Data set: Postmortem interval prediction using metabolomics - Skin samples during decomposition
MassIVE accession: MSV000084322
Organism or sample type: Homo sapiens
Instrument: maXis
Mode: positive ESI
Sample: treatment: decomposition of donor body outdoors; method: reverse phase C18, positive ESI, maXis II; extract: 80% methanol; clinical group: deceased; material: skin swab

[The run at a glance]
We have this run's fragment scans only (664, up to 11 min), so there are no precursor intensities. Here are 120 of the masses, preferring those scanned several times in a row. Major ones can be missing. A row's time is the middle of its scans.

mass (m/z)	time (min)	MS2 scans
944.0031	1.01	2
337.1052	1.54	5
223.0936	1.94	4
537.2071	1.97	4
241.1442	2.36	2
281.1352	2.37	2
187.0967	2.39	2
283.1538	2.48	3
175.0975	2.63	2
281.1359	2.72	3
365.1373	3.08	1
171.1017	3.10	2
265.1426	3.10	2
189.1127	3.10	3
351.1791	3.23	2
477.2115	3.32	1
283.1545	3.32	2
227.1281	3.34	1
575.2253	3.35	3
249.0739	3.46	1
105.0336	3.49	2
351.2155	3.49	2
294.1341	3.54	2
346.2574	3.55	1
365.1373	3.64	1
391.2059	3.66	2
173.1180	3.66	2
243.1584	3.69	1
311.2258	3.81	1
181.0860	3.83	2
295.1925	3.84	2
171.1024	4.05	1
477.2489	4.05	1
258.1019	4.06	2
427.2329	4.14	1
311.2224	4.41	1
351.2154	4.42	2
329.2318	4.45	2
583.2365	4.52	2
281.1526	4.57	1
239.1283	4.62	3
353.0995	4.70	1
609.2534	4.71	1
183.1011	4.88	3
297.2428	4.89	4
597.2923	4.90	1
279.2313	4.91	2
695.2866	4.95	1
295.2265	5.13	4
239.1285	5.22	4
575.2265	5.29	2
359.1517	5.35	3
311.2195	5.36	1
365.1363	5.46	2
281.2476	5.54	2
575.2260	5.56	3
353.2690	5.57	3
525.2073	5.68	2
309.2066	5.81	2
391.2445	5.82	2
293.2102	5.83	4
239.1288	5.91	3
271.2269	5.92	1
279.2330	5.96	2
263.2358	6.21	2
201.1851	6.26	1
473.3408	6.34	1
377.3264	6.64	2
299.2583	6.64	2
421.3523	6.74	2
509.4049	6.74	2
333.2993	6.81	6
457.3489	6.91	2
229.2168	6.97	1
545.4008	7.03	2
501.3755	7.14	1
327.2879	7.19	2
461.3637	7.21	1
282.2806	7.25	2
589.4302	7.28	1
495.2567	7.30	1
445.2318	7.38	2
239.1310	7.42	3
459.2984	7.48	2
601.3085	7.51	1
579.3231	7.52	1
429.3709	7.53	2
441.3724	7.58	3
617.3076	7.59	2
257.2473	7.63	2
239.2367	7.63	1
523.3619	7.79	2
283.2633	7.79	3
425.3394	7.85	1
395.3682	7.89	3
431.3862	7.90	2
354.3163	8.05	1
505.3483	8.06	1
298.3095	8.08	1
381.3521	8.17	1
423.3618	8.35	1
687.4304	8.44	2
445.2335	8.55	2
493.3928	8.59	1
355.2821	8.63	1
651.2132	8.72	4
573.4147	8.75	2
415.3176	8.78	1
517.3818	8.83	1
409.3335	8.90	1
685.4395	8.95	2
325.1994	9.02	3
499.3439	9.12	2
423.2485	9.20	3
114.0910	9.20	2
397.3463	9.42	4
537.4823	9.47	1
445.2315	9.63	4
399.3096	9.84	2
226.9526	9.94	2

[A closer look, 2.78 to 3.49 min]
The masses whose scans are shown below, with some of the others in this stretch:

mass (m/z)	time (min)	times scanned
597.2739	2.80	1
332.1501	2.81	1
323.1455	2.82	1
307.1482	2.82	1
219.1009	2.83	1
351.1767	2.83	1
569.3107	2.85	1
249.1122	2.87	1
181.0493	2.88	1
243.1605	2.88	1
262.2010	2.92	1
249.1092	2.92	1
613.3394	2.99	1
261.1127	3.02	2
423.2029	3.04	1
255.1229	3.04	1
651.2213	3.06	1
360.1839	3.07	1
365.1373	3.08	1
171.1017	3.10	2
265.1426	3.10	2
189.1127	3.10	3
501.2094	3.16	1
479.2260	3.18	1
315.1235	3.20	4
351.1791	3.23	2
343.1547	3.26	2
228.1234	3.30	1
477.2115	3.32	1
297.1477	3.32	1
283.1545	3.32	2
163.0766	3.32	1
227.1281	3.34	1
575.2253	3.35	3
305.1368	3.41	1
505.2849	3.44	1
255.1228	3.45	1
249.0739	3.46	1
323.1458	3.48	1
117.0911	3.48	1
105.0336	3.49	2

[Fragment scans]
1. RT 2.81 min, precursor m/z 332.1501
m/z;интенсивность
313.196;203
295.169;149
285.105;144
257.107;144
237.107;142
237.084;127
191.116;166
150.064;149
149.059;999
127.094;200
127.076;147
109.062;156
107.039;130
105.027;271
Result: Tentative composition C18H22NO5+. A better scan would help confirm this. Some main peaks are unassigned, so the spectrum may be mixed.

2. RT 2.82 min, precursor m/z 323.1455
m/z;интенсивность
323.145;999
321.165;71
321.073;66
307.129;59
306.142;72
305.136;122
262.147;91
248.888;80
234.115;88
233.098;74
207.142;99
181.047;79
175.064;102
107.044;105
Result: Mass differences fit H2O to 305.136. Candidate ion formulas, none certain: C13H27N2O3S2+, score 0.22. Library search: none.

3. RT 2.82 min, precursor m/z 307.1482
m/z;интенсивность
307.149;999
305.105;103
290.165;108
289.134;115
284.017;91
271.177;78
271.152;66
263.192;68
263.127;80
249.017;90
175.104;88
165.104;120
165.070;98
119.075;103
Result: Tentative composition C15H24NaO5+. Another ion of the same compound would help confirm this.

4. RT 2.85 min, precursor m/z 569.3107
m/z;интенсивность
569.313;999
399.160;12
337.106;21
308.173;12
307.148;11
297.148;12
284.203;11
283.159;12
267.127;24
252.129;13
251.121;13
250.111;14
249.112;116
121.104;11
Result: Tentatively dodecaethylene glycol, OCCOCCOCCOCCOCCOCCOCCOCCOCCOCCOCCOCCO (C24H50O13, [M+Na]+). Another ion of the same compound would help confirm this.

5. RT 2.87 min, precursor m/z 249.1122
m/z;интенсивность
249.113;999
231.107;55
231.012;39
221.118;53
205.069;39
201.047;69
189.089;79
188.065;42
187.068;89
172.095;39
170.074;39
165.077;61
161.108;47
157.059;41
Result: Tentative composition C14H17O4+. A better scan would help confirm this.

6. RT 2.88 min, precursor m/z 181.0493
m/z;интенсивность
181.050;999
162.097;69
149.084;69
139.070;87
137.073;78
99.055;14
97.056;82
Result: Tentative composition C9H9O4+. A better scan would help confirm this.

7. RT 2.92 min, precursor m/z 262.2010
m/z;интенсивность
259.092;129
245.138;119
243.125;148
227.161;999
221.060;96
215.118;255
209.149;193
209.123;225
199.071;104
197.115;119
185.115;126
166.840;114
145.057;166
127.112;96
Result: Ion formula C13H28NO4+; adduct and structure open. A better scan would help confirm this.

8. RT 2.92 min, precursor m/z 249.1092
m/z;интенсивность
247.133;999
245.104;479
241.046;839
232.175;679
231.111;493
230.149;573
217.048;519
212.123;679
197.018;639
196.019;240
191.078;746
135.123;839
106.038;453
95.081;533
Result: Tentative composition C14H17O4+. A better scan would help confirm this. Some main peaks are unassigned, so the spectrum may be mixed.

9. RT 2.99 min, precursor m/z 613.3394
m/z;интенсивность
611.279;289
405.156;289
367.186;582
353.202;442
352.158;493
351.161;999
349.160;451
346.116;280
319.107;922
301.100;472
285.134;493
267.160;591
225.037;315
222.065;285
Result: Ion formula C26H54NaO14+; adduct and structure open. Another ion of the same compound would help confirm this.

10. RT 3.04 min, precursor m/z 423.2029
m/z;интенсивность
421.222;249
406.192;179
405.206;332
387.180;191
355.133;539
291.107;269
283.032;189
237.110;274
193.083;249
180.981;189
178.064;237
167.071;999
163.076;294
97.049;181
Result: Tentative composition C22H31O8+. A better scan would help confirm this. Some main peaks are unassigned, so the spectrum may be mixed.

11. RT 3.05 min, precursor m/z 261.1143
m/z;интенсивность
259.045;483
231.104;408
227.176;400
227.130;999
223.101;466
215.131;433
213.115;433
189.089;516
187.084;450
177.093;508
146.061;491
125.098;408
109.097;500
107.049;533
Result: Mass differences fit CH2O to 231.104. No confident formula. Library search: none.

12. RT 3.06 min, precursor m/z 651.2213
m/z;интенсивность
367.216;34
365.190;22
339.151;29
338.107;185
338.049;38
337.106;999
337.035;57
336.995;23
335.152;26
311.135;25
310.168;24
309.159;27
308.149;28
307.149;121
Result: Ion formula C36H36NaO10+; adduct and structure open. A better scan would help confirm this.

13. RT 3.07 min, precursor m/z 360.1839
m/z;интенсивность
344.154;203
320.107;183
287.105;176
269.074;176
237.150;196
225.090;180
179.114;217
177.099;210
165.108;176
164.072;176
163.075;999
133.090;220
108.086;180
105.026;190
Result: Tentative composition C20H26NO5+. A better scan would help confirm this.
Annotated peaks: 163.075 = C10H11O2+; 164.072 = C9H10NO2+; 225.090 = C15H13O2+; 237.150 = C14H21O3+

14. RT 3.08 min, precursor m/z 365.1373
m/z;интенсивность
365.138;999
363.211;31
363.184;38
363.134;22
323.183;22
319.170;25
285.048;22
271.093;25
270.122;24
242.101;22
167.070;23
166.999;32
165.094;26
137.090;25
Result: Tentative composition C20H22NaO5+. Another ion of the same compound would help confirm this.

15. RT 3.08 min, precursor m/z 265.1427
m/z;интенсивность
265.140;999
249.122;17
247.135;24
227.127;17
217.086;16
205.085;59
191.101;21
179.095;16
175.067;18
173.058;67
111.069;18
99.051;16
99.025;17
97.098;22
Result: Tentative composition C15H21O4+.

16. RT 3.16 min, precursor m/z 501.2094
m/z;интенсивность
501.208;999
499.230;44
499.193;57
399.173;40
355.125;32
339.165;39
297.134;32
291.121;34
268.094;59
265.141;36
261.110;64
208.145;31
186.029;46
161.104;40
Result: Tentative composition C25H34NaO9+. Another ion of the same compound would help confirm this.

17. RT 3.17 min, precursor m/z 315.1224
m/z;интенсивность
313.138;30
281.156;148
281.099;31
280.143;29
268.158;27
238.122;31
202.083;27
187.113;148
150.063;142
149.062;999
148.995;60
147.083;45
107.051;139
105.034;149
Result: Likely formula C18H18O5 ([M+H]+, ion C18H19O5+). Some main peaks are unassigned, so the spectrum may be mixed.

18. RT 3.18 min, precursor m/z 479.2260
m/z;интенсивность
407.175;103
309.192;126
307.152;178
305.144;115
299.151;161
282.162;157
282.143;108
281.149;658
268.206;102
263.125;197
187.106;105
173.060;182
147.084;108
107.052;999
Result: Tentative composition C25H35O9+. A better scan would help confirm this. Some main peaks are unassigned, so the spectrum may be mixed.

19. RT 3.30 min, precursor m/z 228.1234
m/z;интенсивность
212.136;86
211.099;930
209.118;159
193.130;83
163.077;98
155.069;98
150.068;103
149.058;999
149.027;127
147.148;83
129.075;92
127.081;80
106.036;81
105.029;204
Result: Ion formula C11H18NO4+; adduct and structure open. A better scan would help confirm this. Some main peaks are unassigned, so the spectrum may be mixed.

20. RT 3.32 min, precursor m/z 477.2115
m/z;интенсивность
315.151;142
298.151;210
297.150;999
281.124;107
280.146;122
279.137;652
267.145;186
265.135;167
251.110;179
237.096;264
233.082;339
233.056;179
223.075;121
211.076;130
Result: Tentative composition C25H33O9+.
Annotated peaks: 211.076 = C14H11O2+; 223.075 = C15H11O2+; 233.082 = C13H13O4+; 237.096 = C9H17O7+; 251.110 = C10H19O7+; 267.145 = C11H23O7+; 279.137 = C19H19O2+; 281.124 = C11H21O8+; 297.150 = C19H21O3+

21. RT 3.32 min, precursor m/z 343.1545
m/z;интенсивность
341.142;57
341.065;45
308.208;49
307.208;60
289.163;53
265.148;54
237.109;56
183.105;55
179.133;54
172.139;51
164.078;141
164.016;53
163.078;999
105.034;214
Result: Ion formula C20H23O5+; adduct and structure open. Some main peaks are unassigned, so the spectrum may be mixed.

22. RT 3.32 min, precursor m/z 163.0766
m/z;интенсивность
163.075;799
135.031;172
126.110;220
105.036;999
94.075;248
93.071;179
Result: Ion formula C10H11O2+; adduct and structure open. A better scan would help confirm this. Some main peaks are unassigned, so the spectrum may be mixed.

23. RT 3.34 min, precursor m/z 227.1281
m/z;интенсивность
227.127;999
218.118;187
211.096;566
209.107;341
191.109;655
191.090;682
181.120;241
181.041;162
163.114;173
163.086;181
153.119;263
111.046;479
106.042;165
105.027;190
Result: Tentative composition C12H19O4+.

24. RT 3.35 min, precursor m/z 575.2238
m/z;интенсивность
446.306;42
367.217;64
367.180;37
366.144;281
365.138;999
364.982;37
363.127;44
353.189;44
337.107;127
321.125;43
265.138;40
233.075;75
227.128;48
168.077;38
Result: Likely formula C31H36O9 ([M+Na]+, ion C31H36NaO9+). A better scan would help confirm this.
Annotated peaks: 321.125 = C22H18NaO+; 363.127 = C22H19O5+

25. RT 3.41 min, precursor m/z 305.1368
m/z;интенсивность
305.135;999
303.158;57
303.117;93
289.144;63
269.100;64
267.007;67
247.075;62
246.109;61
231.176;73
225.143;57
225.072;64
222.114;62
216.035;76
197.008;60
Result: Tentative composition C15H22NaO5+. Another ion of the same compound would help confirm this.

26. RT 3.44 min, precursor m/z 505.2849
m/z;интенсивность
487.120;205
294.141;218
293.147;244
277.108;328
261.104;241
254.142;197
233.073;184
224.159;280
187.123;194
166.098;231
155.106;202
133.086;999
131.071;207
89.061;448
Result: By mass alone: 89.061 C4H9O2+. No confident formula. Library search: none.

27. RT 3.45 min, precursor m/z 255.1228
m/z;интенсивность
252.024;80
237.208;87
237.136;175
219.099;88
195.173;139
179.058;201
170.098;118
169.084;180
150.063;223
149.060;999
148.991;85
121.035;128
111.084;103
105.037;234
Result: Tentative composition C13H19O5+. A better scan would help confirm this. Some main peaks are unassigned, so the spectrum may be mixed.

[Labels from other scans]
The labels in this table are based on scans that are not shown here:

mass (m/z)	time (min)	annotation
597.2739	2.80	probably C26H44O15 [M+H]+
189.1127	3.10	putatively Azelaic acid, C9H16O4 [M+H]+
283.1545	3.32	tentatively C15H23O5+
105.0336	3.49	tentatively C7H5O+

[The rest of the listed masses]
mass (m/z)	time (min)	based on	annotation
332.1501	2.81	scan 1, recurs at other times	tentatively C18H22NO5+ (the spectrum may be mixed) (perhaps background, or a peak's tail)
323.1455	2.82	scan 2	unknown
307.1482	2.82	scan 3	tentatively C15H24NaO5+
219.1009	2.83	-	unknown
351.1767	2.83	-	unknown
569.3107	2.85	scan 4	tentatively dodecaethylene glycol, C24H50O13 [M+Na]+, usually a lab contaminant
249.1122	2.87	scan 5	tentatively C14H17O4+
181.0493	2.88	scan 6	tentatively C9H9O4+
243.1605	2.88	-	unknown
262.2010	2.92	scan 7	probably C13H28NO4+
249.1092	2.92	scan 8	tentatively C14H17O4+ (the spectrum may be mixed)
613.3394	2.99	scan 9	probably C26H54NaO14+
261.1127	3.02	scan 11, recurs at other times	unknown (perhaps background, or a peak's tail)
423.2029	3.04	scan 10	tentatively C22H31O8+ (the spectrum may be mixed)
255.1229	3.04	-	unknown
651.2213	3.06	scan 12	probably C36H36NaO10+
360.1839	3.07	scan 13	tentatively C20H26NO5+
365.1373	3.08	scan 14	tentatively C20H22NaO5+
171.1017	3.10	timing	probably [M+H-H2O]+ of the molecule that gives 189.1127 (putatively Azelaic acid)
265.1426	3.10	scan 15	tentatively C15H21O4+
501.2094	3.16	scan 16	tentatively C25H34NaO9+
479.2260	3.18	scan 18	tentatively C25H35O9+ (the spectrum may be mixed)
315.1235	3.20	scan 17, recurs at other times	probably C18H18O5 [M+H]+ (the spectrum may be mixed) (perhaps background, or a peak's tail)
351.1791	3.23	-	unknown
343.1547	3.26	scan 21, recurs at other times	probably C20H23O5+ (the spectrum may be mixed) (perhaps background, or a peak's tail)
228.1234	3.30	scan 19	probably C11H18NO4+ (the spectrum may be mixed)
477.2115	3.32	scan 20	tentatively C25H33O9+
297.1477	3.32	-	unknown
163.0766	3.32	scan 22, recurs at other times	probably C10H11O2+ (the spectrum may be mixed) (perhaps background, or a peak's tail)
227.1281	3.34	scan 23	tentatively C12H19O4+
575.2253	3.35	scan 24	probably C31H36O9 [M+Na]+
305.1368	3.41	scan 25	tentatively C15H22NaO5+
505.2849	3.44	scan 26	unknown
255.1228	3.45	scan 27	tentatively C13H19O5+ (the spectrum may be mixed)
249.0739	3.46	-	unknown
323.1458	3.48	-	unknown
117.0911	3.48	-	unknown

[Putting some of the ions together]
- At 3.10 min, 2 masses probably come from one molecule, putatively Azelaic acid (C9H16O4): 189.1127 [M+H]+ and 171.1017 [M+H-H2O]+.